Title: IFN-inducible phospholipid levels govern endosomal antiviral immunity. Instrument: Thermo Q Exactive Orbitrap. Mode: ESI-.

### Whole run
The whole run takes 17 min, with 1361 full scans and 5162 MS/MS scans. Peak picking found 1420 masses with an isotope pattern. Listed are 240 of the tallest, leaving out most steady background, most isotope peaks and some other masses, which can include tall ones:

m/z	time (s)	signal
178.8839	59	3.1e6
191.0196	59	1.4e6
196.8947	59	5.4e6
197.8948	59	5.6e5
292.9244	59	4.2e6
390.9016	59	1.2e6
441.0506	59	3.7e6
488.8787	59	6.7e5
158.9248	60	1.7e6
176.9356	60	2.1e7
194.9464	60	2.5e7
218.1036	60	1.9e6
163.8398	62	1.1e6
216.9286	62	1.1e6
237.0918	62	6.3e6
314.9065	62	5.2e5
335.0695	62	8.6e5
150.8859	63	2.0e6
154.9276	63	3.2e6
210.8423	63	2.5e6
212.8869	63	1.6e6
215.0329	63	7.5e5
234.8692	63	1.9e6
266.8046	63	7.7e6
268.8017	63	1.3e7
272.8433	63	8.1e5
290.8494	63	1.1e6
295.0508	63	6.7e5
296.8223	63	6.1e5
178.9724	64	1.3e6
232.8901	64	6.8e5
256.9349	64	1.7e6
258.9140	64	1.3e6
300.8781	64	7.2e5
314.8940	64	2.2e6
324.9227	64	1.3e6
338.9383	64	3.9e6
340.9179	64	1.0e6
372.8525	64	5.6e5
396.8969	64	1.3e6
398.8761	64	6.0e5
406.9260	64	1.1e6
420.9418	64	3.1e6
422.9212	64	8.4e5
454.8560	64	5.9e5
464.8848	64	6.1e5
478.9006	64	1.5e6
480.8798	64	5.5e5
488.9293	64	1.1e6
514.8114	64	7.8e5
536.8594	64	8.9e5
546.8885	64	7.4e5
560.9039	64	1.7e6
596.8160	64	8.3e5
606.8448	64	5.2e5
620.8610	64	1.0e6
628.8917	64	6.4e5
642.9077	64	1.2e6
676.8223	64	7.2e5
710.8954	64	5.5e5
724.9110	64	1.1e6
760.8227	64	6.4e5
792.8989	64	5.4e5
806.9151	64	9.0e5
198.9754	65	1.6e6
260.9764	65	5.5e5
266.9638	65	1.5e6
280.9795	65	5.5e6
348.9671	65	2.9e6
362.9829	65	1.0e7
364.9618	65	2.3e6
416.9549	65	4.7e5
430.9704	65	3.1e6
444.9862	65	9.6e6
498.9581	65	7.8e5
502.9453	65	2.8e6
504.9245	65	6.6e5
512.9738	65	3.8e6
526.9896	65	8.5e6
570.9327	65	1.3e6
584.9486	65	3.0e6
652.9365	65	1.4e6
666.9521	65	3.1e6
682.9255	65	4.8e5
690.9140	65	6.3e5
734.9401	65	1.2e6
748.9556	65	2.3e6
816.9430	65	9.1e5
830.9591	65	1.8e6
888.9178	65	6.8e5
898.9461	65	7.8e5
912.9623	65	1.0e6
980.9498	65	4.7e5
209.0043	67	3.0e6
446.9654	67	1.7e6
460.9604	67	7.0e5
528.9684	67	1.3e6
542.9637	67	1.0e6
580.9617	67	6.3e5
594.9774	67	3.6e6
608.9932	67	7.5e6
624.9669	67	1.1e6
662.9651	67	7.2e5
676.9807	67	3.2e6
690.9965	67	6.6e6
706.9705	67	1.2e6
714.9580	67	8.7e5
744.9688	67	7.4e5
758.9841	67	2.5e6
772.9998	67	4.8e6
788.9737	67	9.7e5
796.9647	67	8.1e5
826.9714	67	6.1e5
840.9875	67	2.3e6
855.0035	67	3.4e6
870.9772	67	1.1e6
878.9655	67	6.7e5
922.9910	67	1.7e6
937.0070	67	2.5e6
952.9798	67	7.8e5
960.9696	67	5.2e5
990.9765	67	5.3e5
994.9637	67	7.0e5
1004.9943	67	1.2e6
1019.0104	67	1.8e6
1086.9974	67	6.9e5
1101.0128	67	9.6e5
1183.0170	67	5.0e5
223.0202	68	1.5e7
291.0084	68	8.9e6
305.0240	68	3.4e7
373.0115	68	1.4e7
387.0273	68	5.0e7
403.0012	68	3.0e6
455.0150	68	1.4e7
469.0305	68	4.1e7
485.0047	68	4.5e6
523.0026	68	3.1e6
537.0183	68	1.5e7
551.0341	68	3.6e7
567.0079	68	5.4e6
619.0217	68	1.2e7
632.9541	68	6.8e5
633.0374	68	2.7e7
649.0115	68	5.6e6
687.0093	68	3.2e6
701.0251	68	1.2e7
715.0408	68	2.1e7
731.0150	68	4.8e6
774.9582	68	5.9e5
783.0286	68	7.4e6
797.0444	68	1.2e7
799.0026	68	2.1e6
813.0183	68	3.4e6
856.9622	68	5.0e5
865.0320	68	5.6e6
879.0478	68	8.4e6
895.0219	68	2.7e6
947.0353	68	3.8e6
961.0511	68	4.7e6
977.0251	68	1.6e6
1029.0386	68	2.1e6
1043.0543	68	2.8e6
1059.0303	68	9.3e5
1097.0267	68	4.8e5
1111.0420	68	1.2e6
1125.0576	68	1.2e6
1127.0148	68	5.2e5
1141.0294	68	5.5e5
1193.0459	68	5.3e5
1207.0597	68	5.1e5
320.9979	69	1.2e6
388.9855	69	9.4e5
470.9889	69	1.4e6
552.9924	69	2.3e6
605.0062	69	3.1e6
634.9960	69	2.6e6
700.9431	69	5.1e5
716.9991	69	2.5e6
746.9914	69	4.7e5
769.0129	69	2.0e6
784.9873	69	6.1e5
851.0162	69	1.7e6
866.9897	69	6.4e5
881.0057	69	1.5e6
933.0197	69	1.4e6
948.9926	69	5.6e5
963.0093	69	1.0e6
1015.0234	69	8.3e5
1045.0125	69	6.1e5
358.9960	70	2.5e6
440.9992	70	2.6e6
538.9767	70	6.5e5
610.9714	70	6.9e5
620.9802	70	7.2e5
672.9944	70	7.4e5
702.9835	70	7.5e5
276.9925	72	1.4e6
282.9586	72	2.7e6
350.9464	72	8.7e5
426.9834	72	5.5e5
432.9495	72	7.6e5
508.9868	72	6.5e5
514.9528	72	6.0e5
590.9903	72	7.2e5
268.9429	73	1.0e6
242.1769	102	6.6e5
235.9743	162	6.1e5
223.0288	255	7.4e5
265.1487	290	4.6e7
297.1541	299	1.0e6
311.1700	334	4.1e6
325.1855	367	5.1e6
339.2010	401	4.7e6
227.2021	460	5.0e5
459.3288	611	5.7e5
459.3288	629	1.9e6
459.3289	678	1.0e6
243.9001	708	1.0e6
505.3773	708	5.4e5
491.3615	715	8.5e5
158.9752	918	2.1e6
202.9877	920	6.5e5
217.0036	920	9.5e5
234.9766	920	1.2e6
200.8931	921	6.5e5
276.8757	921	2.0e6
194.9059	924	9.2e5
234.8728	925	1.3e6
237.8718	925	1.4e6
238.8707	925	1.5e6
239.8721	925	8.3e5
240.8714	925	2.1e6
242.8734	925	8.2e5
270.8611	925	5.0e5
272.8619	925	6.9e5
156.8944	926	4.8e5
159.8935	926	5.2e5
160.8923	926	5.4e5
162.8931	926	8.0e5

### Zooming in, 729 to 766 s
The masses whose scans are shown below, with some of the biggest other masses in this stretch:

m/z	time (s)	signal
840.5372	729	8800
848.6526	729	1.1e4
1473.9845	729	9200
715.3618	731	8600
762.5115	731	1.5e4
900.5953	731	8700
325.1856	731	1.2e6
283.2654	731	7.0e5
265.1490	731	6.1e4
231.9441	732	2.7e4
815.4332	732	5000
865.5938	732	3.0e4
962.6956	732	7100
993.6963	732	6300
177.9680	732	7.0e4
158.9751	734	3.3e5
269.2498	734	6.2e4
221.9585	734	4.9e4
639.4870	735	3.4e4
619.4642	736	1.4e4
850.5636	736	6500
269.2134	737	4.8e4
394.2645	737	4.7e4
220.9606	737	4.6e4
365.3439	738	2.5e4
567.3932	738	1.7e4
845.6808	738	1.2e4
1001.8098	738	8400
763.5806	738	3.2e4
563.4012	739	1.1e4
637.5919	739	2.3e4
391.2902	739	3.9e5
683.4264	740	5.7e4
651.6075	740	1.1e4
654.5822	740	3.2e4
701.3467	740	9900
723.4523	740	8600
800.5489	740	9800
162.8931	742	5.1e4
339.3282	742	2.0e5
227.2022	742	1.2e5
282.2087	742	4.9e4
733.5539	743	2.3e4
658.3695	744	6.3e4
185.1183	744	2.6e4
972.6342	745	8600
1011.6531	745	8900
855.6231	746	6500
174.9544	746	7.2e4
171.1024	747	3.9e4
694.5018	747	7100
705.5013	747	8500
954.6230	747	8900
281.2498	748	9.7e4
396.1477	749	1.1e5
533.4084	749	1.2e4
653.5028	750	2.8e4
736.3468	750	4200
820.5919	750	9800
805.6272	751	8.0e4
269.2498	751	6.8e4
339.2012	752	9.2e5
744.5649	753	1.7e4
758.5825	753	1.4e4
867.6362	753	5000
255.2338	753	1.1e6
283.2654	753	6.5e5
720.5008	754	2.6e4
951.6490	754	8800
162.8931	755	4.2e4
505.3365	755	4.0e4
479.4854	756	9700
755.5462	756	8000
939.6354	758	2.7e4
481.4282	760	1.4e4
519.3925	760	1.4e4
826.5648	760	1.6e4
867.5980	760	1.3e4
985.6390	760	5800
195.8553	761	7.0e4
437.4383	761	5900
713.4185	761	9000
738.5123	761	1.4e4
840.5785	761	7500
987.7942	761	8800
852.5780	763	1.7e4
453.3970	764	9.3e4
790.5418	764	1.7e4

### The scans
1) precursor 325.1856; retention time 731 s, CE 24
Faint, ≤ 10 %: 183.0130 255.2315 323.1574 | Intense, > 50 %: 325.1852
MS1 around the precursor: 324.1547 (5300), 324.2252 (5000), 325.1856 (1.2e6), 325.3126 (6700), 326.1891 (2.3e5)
C18H29O3S-; most likely C18H30O3S as [M-H]-. No structure assigned. This scan alone may not settle the call.
Peak assignments: 325.1852 = C18H29O3S- (precursor); 183.0130 = C8H7O3S-
Possible structures for C18H30O3S [M-H]- (probability): Dodecylbenzenesulfonic acid, CCCCCCCCCCCCc1ccc(S(=O)(=O)O)cc1 21%; 4-dodecan-3-ylbenzenesulfonic acid, CCCCCCCCCC(CC)c1ccc(S(=O)(=O)O)cc1 11%; 2-dodecylbenzenesulfonic acid, CCCCCCCCCCCCc1ccccc1S(=O)(=O)O 9%; 3-dodecylbenzenesulfonic acid, CCCCCCCCCCCCc1cccc(S(=O)(=O)O)c1 8%; 4-dodecan-2-ylbenzenesulfonic acid, CCCCCCCCCCC(C)c1ccc(S(=O)(=O)O)cc1 6%; other 45%

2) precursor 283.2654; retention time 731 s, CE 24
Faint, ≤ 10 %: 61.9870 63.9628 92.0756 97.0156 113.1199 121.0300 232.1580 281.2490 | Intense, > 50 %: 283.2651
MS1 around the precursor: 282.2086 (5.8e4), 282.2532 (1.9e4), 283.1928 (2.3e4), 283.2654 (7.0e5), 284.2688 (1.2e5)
The ion is C18H35O2-.

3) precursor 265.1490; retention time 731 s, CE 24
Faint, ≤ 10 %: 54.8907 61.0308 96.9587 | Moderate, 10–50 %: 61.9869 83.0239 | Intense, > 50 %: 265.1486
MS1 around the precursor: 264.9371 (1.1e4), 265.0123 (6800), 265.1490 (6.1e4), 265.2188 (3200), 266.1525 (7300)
No formula scored well. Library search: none.

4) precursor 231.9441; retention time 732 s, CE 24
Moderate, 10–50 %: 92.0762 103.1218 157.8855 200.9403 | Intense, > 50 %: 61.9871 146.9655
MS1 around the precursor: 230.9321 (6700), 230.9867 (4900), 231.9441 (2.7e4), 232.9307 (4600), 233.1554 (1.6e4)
Reads as inorganic or metal-containing ion.

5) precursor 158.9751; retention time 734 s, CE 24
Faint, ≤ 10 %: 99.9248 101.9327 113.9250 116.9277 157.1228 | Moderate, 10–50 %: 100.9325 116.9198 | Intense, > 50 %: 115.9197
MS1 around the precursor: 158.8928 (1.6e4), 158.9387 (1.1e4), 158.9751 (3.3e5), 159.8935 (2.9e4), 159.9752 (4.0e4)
Reads as inorganic or metal-containing ion.

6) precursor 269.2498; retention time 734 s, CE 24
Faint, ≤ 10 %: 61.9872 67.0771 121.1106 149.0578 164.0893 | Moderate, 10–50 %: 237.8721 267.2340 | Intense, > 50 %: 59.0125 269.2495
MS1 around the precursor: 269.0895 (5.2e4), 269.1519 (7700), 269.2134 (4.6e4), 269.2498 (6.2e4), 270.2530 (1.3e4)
The ion is C17H33O2-.
Peak assignments: 269.2495 = C17H33O2- (precursor); 59.0125 = C2H3O2-

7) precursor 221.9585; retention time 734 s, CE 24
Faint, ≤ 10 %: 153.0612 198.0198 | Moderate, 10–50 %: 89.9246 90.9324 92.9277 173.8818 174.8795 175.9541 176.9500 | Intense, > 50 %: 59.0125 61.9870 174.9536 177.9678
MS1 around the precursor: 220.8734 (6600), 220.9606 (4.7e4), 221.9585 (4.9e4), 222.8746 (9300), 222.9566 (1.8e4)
Reads as inorganic or metal-containing ion.

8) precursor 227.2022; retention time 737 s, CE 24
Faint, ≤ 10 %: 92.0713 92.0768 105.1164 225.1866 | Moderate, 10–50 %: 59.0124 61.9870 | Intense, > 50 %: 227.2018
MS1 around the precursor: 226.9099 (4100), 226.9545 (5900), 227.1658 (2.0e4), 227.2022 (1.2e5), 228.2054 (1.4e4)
Best ion formula, uncertain: C14H27O2-. Possibly formed in the source.

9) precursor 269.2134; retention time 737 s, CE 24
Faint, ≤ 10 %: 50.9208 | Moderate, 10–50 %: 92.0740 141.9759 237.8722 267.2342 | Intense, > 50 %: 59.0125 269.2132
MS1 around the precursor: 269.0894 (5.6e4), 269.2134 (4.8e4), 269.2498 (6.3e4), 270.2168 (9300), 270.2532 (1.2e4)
Ranked ion formulas (unconfirmed): C16H29O3-, score 0.26. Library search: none. The spectrum may be mixed.

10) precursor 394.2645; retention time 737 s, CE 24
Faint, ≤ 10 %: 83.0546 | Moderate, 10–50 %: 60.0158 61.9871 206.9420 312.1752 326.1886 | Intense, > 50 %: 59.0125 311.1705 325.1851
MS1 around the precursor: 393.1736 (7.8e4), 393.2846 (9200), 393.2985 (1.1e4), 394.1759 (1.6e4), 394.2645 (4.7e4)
Ranked ion formulas (unconfirmed): C19H40NO5S-, score 0.11. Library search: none.

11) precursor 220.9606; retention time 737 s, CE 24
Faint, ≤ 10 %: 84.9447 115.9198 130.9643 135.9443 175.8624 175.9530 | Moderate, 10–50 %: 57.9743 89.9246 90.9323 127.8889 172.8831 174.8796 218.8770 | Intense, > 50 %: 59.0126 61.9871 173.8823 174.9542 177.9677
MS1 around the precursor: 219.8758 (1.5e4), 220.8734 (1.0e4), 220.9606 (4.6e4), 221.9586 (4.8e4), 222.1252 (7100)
Reads as inorganic or metal-containing ion.

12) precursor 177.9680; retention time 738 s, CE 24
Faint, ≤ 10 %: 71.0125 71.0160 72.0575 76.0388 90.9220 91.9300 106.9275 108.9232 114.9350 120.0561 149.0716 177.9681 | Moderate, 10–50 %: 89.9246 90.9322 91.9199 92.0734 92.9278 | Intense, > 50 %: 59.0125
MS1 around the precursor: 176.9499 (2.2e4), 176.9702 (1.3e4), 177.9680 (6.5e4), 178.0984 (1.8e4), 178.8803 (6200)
Reads as inorganic or metal-containing ion.

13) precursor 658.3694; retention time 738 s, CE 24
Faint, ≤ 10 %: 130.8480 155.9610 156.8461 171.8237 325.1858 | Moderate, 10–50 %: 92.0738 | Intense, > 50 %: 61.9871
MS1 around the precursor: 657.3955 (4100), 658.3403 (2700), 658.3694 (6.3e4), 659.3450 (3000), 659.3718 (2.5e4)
Ranked ion formulas (unconfirmed): C33H57NO10P-, score 0.30. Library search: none.

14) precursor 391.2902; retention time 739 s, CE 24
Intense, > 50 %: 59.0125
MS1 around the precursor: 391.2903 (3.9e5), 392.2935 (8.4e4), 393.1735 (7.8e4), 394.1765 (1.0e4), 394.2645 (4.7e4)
Ranked ion formulas (unconfirmed): C21H43O4S-, score 0.17. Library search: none.

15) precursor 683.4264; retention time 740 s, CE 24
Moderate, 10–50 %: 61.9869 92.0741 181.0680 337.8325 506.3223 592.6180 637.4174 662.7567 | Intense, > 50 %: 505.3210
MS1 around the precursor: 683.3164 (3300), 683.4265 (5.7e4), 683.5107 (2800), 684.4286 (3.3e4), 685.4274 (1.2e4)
Mass differences fit CH2O2 to 637.4174. Ranked ion formulas (unconfirmed): C39H59N2O8-, score 0.09. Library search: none.

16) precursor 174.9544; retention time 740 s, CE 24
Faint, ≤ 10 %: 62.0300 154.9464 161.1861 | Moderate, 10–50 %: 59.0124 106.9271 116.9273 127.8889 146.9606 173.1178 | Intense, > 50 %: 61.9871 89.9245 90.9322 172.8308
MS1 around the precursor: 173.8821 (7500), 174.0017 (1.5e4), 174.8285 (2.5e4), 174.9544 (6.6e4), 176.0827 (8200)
Reads as inorganic or metal-containing ion.

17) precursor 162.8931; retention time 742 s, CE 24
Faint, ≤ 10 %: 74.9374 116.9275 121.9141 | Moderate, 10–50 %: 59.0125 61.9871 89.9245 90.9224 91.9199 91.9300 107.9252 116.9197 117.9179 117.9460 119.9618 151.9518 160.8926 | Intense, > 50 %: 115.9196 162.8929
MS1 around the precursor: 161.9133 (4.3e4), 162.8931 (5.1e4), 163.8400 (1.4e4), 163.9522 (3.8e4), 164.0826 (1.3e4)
Reads as inorganic or metal-containing ion.

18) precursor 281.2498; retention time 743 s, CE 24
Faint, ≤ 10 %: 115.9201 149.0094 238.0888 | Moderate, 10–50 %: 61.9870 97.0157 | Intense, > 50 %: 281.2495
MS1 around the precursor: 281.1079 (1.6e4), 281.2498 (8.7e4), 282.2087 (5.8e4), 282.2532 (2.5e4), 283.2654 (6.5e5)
Best ion formula, uncertain: C18H33O2-. This scan alone may not settle the call.

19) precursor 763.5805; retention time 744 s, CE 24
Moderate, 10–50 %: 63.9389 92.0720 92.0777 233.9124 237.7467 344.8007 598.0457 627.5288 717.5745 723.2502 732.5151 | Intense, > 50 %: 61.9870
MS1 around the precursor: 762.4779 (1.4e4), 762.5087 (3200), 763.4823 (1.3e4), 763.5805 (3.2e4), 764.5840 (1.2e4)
Mass differences fit CH2O2 to 717.5745. No formula scored well. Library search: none.

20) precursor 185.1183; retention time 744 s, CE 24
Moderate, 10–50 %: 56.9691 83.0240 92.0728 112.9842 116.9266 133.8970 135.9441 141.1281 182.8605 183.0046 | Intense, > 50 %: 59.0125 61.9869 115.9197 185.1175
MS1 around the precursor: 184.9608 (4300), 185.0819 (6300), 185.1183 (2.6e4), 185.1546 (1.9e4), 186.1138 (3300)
No formula scored well. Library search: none. The spectrum may be mixed.

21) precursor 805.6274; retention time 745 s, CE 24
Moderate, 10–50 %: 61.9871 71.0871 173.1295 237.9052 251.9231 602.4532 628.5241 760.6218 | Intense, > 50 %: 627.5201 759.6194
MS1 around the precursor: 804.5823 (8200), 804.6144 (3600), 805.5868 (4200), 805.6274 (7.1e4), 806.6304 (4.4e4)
Mass differences fit CH2O2 to 759.6194. No formula scored well. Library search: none.

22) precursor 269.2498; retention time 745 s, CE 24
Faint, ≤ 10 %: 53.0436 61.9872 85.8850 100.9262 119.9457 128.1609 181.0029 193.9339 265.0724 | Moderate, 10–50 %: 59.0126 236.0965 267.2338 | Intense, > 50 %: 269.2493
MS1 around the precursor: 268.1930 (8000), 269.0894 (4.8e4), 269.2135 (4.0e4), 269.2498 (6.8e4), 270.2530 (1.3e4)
The ion is C17H33O2-. This scan alone may not settle the call. The spectrum may be mixed.

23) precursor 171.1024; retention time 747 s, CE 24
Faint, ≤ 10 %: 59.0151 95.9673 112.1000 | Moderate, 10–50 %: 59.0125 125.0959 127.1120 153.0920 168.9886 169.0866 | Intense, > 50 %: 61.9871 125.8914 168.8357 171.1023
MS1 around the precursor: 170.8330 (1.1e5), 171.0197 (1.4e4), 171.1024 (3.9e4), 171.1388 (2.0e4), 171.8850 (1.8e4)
No formula scored well. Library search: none. The spectrum may be mixed.

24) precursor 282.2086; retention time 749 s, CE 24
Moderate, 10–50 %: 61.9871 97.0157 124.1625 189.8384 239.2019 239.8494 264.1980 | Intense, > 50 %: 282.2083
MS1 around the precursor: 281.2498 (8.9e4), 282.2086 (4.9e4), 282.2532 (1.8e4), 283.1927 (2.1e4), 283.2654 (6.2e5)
Best ion formula, uncertain: C16H28NO3-.
Peak assignments: 282.2083 = C16H28NO3- (precursor); 264.1980 = C16H26NO2- (loss of H2O); 239.2019 = C15H27O2- (loss of HNCO)

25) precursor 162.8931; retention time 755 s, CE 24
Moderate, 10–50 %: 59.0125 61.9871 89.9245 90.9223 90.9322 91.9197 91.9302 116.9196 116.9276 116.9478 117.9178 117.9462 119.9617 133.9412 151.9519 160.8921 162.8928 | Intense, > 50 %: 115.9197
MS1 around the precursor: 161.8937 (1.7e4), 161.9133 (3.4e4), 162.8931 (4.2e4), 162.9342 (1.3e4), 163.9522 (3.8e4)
Reads as inorganic or metal-containing ion.

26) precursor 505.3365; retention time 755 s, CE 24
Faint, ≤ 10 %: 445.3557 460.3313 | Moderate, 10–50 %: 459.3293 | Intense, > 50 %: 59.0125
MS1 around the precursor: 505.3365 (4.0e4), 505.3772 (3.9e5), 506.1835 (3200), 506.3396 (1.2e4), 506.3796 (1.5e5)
No formula scored well. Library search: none. The spectrum may be mixed.

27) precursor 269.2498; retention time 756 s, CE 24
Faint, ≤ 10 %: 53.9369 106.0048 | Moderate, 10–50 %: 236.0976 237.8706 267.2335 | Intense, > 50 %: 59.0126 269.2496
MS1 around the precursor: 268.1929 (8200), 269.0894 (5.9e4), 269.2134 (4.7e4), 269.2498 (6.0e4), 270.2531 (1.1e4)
C17H33O2-; most likely C17H34O2 as [M-H]-. No structure assigned.
Peak assignments: 269.2496 = C17H33O2- (precursor); 59.0126 = C2H3O2-
Possible structures for C17H34O2 [M-H]- (probability): 17-hydroxyheptadecanal, O=CCCCCCCCCCCCCCCCCO 9%; heptadec-8-ene-1,2-diol, CCCCCCCCC=CCCCCCC(O)CO 5%; other 86%

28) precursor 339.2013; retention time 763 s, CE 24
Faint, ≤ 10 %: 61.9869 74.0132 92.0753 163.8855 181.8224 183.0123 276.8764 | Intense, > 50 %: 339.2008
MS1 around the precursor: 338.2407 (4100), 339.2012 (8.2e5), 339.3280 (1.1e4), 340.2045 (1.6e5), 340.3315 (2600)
Best ion formula, uncertain: C19H31O3S-. This scan alone may not settle the call.

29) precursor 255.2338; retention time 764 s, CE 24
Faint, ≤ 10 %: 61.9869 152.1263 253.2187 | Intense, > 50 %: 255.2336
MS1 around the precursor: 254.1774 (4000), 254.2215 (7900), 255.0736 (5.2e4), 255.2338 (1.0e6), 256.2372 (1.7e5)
Best ion formula, uncertain: C16H31O2-.

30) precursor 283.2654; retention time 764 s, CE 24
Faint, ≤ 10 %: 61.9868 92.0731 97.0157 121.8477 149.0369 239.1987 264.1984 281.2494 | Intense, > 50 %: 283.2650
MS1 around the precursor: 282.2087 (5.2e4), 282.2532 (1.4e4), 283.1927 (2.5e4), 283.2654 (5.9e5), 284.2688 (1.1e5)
The ion is C18H35O2-. This scan alone may not settle the call.

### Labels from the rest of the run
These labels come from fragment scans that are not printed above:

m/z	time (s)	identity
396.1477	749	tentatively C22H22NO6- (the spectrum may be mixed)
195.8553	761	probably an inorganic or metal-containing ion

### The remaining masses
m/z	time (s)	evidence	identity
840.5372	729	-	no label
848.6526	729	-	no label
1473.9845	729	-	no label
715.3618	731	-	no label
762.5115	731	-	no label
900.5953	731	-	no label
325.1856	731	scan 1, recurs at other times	probably C18H30O3S [M-H]- (perhaps background, or a peak's tail)
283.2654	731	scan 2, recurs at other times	probably C18H35O2- (perhaps background, or a peak's tail)
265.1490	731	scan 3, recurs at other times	no label (perhaps background, or a peak's tail)
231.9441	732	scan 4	probably an inorganic or metal-containing ion
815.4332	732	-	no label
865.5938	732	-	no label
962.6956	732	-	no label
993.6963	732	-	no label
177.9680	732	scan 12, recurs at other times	probably an inorganic or metal-containing ion (perhaps background, or a peak's tail)
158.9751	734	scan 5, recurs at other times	probably an inorganic or metal-containing ion (perhaps background, or a peak's tail)
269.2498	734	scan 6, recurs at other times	C17H33O2- (perhaps background, or a peak's tail)
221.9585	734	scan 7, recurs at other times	probably an inorganic or metal-containing ion (perhaps background, or a peak's tail)
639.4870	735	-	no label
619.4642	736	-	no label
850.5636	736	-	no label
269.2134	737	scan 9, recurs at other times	no label (perhaps background, or a peak's tail)
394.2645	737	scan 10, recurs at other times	no label (perhaps background, or a peak's tail)
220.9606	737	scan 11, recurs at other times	probably an inorganic or metal-containing ion (perhaps background, or a peak's tail)
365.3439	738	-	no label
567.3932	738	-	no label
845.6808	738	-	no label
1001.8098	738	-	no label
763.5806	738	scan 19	no label
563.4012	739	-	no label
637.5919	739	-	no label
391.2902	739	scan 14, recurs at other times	no label (perhaps background, or a peak's tail)
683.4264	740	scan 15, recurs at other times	no label (perhaps background, or a peak's tail)
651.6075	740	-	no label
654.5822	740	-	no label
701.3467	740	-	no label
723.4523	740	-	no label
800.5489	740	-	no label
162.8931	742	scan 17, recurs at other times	probably an inorganic or metal-containing ion (perhaps background, or a peak's tail)
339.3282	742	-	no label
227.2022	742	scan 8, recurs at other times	tentatively C14H27O2- (perhaps background, or a peak's tail)
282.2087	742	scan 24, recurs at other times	tentatively C16H28NO3- (perhaps background, or a peak's tail)
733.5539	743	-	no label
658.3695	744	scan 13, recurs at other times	no label (perhaps background, or a peak's tail)
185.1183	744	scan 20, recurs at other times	no label (perhaps background, or a peak's tail)
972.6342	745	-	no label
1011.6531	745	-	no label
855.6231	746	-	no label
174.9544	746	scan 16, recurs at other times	probably an inorganic or metal-containing ion (perhaps background, or a peak's tail)
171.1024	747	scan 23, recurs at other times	no label (perhaps background, or a peak's tail)
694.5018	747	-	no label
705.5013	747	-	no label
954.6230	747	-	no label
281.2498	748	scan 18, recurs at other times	tentatively C18H33O2- (perhaps background, or a peak's tail)
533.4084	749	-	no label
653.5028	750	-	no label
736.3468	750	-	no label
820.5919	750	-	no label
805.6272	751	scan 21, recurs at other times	no label (perhaps background, or a peak's tail)
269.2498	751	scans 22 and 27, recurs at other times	probably C17H34O2 [M-H]- (perhaps background, or a peak's tail)
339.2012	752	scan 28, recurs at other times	tentatively C19H31O3S- (perhaps background, or a peak's tail)
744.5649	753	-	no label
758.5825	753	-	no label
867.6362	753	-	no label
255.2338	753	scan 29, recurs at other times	tentatively C16H31O2- (perhaps background, or a peak's tail)
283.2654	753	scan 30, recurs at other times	probably C18H35O2- (perhaps background, or a peak's tail)
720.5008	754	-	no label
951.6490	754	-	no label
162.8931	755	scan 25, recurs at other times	probably an inorganic or metal-containing ion (perhaps background, or a peak's tail)
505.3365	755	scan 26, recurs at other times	no label (perhaps background, or a peak's tail)
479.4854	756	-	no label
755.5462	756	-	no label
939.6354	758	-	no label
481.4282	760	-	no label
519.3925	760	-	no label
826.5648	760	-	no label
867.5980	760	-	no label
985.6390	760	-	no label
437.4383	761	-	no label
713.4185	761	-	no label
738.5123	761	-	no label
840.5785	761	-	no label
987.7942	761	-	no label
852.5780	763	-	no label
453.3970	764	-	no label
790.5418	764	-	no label